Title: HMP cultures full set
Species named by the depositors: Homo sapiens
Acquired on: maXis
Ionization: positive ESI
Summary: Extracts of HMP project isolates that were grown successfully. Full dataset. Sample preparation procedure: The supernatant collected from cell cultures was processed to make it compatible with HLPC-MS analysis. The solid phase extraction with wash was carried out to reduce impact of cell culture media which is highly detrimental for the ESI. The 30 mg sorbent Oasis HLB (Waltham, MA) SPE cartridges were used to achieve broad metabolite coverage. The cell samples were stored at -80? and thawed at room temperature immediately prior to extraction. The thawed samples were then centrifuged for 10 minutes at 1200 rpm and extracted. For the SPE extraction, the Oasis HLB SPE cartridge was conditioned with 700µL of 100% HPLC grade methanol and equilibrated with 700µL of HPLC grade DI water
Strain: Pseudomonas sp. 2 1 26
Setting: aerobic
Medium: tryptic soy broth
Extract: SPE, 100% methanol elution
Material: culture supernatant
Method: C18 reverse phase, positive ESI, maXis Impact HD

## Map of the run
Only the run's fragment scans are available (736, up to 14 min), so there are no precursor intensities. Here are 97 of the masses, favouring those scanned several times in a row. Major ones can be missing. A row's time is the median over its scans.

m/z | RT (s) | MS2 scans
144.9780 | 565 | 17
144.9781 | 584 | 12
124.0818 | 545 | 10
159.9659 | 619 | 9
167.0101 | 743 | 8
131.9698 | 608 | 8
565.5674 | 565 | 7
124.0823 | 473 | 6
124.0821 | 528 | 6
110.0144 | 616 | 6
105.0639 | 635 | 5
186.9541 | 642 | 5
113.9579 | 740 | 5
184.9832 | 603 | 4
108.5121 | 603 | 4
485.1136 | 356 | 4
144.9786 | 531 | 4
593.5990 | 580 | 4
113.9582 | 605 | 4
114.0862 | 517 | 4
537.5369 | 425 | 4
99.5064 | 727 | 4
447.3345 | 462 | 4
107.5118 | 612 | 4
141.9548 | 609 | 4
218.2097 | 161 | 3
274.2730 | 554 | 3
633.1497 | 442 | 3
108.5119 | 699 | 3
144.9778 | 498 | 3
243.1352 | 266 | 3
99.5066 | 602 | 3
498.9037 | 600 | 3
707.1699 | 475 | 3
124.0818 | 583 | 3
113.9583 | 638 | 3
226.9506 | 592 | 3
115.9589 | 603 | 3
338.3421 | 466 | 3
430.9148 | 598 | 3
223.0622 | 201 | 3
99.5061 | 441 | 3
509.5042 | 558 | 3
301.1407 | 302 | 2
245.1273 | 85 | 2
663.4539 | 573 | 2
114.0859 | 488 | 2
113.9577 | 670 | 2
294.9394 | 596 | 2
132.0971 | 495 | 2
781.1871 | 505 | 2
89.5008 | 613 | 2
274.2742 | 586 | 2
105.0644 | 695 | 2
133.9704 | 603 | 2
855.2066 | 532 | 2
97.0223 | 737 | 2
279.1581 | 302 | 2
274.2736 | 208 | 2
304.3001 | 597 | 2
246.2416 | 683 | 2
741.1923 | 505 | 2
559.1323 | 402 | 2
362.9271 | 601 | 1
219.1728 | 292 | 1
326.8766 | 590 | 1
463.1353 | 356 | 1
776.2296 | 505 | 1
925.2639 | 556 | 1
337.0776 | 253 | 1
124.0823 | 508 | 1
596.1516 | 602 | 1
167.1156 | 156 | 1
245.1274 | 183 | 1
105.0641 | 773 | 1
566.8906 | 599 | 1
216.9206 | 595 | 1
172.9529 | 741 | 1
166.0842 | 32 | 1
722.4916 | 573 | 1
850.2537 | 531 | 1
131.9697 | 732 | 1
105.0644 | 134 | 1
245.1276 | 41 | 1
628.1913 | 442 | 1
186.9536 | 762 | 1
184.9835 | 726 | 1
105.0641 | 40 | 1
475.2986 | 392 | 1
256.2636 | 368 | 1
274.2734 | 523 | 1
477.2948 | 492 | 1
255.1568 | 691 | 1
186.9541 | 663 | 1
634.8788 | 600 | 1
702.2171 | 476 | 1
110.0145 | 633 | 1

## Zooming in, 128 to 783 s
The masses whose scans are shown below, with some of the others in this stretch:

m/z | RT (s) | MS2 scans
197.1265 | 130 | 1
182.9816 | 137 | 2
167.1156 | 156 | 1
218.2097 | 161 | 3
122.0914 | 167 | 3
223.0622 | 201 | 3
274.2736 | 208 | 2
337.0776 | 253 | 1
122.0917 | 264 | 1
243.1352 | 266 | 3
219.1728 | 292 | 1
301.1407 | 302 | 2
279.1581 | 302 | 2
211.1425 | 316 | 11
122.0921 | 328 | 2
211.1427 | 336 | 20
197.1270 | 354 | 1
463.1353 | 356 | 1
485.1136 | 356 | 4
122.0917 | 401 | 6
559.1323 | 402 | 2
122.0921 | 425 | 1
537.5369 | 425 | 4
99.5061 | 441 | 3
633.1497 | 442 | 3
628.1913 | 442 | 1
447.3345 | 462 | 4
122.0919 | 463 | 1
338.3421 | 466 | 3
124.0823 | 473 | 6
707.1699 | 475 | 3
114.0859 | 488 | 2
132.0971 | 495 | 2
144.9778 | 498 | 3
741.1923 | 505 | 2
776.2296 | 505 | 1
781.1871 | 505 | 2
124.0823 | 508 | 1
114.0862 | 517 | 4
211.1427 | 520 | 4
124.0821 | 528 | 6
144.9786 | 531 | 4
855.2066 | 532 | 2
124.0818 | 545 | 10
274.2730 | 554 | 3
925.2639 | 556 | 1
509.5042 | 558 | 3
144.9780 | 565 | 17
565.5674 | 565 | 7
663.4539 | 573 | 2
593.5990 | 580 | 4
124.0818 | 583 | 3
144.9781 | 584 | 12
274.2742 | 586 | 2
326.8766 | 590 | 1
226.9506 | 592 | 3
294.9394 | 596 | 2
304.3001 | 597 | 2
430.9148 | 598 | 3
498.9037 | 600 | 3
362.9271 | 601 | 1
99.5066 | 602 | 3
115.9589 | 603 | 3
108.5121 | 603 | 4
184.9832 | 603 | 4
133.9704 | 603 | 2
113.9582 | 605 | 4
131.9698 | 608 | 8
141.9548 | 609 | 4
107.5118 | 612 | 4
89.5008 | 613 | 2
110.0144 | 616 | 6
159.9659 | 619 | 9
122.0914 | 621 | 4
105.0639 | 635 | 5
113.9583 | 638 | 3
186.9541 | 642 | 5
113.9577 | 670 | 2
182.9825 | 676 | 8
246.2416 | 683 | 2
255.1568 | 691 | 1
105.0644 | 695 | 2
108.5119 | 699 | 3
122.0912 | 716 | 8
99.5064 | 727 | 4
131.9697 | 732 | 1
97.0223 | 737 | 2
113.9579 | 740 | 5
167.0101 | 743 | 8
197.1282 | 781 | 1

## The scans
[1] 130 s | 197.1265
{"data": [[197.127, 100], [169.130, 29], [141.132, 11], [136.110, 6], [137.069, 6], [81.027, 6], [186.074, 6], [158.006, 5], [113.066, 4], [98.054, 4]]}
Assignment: Mass differences fit CO to 169.130. Formula: undetermined. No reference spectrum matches.

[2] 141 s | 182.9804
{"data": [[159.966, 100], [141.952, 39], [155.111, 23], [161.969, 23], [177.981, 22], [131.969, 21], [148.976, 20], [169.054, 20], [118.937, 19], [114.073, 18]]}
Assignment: Likely inorganic or metal-containing ion. A better scan would help confirm this.

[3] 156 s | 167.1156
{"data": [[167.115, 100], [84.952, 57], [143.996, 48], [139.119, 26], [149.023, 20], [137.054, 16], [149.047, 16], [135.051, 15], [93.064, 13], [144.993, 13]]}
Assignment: Mass differences fit CO to 139.119. Formula: undetermined. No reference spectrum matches.

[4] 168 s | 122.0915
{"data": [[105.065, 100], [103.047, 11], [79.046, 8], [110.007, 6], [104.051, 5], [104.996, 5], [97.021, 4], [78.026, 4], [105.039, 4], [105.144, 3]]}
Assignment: Mass differences fit NH3 to 105.065. Ranked ion formulas (unconfirmed): C3H12N3O2+ 0.56. If right, neutral C3H11N3O2, [M+H]+. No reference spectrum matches.

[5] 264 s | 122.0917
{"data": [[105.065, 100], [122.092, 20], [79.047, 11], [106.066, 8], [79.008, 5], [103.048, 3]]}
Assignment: Mass differences fit NH3 to 105.065. Ranked ion formulas (unconfirmed): C3H12N3O2+ 0.63. If right, neutral C3H11N3O2, [M+H]+. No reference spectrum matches.

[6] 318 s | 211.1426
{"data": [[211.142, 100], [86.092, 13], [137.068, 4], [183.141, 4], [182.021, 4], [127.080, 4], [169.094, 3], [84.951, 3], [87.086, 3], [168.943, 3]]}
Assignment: The ion is C11H19N2O2+. A better scan would help confirm this.

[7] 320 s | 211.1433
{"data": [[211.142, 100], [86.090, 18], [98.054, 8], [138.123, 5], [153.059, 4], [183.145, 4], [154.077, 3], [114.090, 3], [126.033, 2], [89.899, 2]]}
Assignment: The ion is C11H19N2O2+. A better scan would help confirm this.

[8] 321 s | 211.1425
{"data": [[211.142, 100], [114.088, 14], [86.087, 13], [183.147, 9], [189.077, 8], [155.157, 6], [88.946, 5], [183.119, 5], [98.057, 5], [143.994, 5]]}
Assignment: Tentative composition C11H19N2O2+. A better scan would help confirm this.

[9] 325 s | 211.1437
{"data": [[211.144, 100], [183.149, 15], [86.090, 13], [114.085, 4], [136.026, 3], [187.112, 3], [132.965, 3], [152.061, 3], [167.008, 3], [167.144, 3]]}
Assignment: Ion C11H19N2O2+, likely [M+H]+ of C11H18N2O2; structure open.

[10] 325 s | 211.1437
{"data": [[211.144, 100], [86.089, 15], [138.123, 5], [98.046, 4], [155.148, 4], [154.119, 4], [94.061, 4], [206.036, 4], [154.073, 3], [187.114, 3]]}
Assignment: Ion C11H19N2O2+, likely [M+H]+ of C11H18N2O2; structure open.

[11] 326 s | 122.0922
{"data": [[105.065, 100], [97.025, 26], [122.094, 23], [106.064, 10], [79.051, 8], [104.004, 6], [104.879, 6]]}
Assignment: Mass differences fit NH3 to 105.065. Ranked ion formulas (unconfirmed): C3H12N3O2+ 0.77. If right, neutral C3H11N3O2, [M+H]+. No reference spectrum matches.

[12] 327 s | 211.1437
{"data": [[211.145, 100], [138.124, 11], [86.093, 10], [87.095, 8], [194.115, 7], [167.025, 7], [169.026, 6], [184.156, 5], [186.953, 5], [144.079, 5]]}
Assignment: Ion C11H19N2O2+, likely [M+H]+ of C11H18N2O2; structure open.

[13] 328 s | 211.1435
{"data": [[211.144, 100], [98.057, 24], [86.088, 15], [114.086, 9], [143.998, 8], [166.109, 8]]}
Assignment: Ion C11H19N2O2+, likely [M+H]+ of C11H18N2O2; structure open.

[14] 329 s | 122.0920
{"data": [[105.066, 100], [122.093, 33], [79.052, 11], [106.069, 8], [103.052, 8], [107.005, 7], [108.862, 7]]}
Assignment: Mass differences fit NH3 to 105.066. Ranked ion formulas (unconfirmed): C3H12N3O2+ 0.69. If right, neutral C3H11N3O2, [M+H]+. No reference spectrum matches.

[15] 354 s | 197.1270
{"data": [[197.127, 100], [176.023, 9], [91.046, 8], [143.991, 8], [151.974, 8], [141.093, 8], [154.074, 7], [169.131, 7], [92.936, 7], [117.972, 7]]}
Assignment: Tentative composition C10H17N2O2+. A better scan would help confirm this.

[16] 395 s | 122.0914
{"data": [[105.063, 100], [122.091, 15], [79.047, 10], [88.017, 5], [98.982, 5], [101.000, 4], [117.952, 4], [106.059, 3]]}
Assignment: Tentative composition C3H12N3O2+. A better scan would help confirm this.

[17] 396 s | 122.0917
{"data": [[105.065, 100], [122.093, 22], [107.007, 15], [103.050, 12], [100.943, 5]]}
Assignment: Ion C3H12N3O2+, likely [M+H]+ of C3H11N3O2; structure open.
Peak formulas, by exact mass: 105.065 C3H9N2O2+; 122.093 C3H12N3O2+ (precursor)

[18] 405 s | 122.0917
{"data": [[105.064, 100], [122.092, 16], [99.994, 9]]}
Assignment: Ion C3H12N3O2+, likely [M+H]+ of C3H11N3O2; structure open. A better scan would help confirm this.
Peak formulas, by exact mass: 105.064 C3H9N2O2+; 122.092 C3H12N3O2+ (precursor)

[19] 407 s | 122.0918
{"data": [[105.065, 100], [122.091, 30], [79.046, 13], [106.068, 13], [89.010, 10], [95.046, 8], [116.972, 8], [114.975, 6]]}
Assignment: Ion C3H12N3O2+, likely [M+H]+ of C3H11N3O2; structure open. A better scan would help confirm this.
Peak formulas, by exact mass: 105.065 C3H9N2O2+; 122.091 C3H12N3O2+ (precursor)

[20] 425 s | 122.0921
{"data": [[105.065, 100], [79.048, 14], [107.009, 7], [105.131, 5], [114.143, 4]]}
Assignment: Ion C3H12N3O2+, likely [M+H]+ of C3H11N3O2; structure open. A better scan would help confirm this.
Peak formulas, by exact mass: 105.065 C3H9N2O2+

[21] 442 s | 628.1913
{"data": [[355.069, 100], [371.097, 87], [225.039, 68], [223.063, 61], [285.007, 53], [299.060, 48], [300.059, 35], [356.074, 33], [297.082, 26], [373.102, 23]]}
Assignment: Tentative composition C27H34NO16+.
Peak formulas, by exact mass: 223.063 C14H9NO2+•; 225.039 C10H9O6+; 285.007 C7H9O12+; 297.082 C10H17O10+; 299.060 C9H15O11+; 371.097 C16H19O10+

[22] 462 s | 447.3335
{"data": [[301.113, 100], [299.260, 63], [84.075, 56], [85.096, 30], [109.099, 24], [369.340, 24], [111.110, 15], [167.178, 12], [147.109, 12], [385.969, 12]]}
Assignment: Formula: undetermined. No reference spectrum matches.

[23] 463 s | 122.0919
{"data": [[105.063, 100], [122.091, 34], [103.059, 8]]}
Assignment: Tentative composition C3H12N3O2+. A better scan would help confirm this.

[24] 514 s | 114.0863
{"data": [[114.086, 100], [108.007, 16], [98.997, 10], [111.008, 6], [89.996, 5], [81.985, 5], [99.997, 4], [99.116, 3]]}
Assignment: Formula: undetermined. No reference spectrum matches.

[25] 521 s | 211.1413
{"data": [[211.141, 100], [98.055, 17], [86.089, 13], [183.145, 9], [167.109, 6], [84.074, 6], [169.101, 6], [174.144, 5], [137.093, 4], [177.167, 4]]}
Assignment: Formula: undetermined. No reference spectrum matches.

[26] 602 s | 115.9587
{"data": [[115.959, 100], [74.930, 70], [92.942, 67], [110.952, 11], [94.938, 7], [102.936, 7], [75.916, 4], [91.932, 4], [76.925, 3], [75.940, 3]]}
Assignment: Likely inorganic or metal-containing ion.

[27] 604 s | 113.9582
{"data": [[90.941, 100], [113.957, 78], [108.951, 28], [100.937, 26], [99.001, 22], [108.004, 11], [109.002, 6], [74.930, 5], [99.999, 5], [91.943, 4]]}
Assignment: Likely inorganic or metal-containing ion.

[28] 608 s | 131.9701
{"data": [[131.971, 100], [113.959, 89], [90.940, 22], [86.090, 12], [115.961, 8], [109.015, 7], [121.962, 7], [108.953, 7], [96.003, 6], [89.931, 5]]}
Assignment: Likely inorganic or metal-containing ion.

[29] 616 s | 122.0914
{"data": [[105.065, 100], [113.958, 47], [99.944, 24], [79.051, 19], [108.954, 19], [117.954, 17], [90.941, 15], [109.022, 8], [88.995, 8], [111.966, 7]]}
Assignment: Mass differences fit NH3 to 105.065. Formula: undetermined. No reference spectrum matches.

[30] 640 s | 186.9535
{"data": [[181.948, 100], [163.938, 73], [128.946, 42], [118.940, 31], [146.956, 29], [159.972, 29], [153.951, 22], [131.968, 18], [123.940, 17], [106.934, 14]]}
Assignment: Likely inorganic or metal-containing ion. A better scan would help confirm this.

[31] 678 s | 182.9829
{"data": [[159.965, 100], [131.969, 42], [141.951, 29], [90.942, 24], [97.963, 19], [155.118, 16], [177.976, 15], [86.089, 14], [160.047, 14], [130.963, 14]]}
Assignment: Likely inorganic or metal-containing ion. A better scan would help confirm this.

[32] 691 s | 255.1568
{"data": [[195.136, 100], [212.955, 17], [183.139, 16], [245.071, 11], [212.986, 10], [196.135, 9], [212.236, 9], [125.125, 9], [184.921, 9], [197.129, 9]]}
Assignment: Tentative composition C12H24NaO4+.
Peak formulas, by exact mass: 195.136 C10H20NaO2+

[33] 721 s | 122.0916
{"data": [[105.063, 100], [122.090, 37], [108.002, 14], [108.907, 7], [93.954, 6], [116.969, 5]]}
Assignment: Tentative composition C3H12N3O2+. A better scan would help confirm this.

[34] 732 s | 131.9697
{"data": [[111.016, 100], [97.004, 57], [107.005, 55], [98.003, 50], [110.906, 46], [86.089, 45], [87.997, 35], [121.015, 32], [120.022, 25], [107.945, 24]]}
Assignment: Likely inorganic or metal-containing ion. A better scan would help confirm this.

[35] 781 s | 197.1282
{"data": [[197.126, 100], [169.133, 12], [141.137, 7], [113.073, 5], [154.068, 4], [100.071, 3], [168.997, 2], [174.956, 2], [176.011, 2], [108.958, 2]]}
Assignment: Tentative composition C10H17N2O2+.

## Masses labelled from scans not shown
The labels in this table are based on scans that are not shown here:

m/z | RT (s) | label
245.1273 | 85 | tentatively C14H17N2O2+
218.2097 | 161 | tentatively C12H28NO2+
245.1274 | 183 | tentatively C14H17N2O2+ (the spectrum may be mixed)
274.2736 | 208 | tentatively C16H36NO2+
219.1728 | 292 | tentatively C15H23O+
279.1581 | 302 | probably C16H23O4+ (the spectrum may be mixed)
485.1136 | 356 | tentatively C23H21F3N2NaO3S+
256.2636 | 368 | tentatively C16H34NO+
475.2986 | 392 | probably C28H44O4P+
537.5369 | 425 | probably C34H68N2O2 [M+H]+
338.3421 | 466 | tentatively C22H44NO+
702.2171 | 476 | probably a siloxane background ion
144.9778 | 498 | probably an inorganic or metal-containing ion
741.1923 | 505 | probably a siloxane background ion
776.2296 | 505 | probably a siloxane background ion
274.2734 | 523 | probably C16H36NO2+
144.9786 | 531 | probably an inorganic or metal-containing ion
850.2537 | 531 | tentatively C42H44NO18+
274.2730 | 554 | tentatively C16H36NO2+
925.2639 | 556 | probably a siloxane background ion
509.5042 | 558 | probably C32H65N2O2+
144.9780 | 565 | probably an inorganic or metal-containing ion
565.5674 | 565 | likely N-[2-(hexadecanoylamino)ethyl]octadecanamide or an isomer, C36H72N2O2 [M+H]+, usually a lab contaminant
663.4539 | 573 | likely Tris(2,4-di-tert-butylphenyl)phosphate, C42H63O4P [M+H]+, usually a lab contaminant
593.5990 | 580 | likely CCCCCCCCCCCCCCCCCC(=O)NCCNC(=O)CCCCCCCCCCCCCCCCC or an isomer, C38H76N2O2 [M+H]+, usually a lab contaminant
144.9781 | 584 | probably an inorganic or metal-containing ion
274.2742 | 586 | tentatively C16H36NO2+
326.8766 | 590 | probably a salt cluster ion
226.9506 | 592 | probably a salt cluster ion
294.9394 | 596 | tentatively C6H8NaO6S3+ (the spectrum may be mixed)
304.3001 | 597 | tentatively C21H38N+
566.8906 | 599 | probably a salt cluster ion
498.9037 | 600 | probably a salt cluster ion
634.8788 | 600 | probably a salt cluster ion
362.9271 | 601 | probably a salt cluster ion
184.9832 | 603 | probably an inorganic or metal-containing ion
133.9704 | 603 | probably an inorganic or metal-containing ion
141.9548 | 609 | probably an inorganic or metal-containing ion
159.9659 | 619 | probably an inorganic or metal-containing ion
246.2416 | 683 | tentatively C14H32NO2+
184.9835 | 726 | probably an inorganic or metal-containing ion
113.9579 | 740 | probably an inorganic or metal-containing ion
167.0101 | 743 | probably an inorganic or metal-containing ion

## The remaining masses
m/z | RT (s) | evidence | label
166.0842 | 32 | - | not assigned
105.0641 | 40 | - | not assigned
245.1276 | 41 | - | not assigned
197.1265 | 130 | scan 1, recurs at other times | not assigned (perhaps background, or a peak's tail)
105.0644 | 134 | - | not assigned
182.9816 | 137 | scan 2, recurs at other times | probably an inorganic or metal-containing ion (perhaps background, or a peak's tail)
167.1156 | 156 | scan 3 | not assigned
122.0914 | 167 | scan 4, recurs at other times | not assigned (perhaps background, or a peak's tail)
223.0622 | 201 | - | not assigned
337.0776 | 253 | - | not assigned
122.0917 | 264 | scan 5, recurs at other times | not assigned (perhaps background, or a peak's tail)
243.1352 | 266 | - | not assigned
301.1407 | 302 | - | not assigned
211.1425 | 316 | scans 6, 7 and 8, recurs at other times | probably C11H19N2O2+ (perhaps background, or a peak's tail)
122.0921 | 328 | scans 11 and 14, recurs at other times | not assigned (perhaps background, or a peak's tail)
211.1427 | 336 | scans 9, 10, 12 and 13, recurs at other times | probably C11H18N2O2 [M+H]+ (perhaps background, or a peak's tail)
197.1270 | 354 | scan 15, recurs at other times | tentatively C10H17N2O2+ (perhaps background, or a peak's tail)
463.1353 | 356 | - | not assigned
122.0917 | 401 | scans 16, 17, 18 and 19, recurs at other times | probably C3H11N3O2 [M+H]+ (perhaps background, or a peak's tail)
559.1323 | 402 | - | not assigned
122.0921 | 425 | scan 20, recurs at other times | probably C3H11N3O2 [M+H]+ (perhaps background, or a peak's tail)
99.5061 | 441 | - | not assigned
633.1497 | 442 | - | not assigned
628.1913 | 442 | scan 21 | tentatively C27H34NO16+
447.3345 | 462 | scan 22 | not assigned
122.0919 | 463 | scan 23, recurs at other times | tentatively C3H12N3O2+ (perhaps background, or a peak's tail)
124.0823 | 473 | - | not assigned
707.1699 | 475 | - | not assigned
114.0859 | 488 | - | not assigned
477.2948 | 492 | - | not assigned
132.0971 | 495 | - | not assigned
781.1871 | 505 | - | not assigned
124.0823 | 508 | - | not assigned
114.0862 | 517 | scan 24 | not assigned
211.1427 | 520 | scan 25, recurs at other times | not assigned (perhaps background, or a peak's tail)
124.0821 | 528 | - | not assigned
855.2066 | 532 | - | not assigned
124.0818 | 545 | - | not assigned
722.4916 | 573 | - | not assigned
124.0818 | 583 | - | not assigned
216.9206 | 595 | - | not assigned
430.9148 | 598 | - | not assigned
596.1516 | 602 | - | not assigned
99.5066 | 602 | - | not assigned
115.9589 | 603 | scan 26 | probably an inorganic or metal-containing ion
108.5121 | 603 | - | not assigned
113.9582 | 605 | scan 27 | probably an inorganic or metal-containing ion
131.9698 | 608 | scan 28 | probably an inorganic or metal-containing ion
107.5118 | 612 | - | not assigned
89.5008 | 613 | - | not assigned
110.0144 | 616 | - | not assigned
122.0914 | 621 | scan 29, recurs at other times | not assigned (perhaps background, or a peak's tail)
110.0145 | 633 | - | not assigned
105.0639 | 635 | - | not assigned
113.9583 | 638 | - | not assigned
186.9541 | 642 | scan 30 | probably an inorganic or metal-containing ion
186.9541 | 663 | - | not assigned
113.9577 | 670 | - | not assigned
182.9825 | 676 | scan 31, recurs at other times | probably an inorganic or metal-containing ion (perhaps background, or a peak's tail)
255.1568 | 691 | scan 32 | tentatively C12H24NaO4+
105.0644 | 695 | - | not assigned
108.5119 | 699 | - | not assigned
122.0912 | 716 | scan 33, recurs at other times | tentatively C3H12N3O2+ (perhaps background, or a peak's tail)
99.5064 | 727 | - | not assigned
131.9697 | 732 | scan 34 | probably an inorganic or metal-containing ion
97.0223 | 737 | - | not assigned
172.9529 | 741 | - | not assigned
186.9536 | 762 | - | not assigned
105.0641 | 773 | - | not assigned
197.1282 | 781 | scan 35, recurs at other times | tentatively C10H17N2O2+ (perhaps background, or a peak's tail)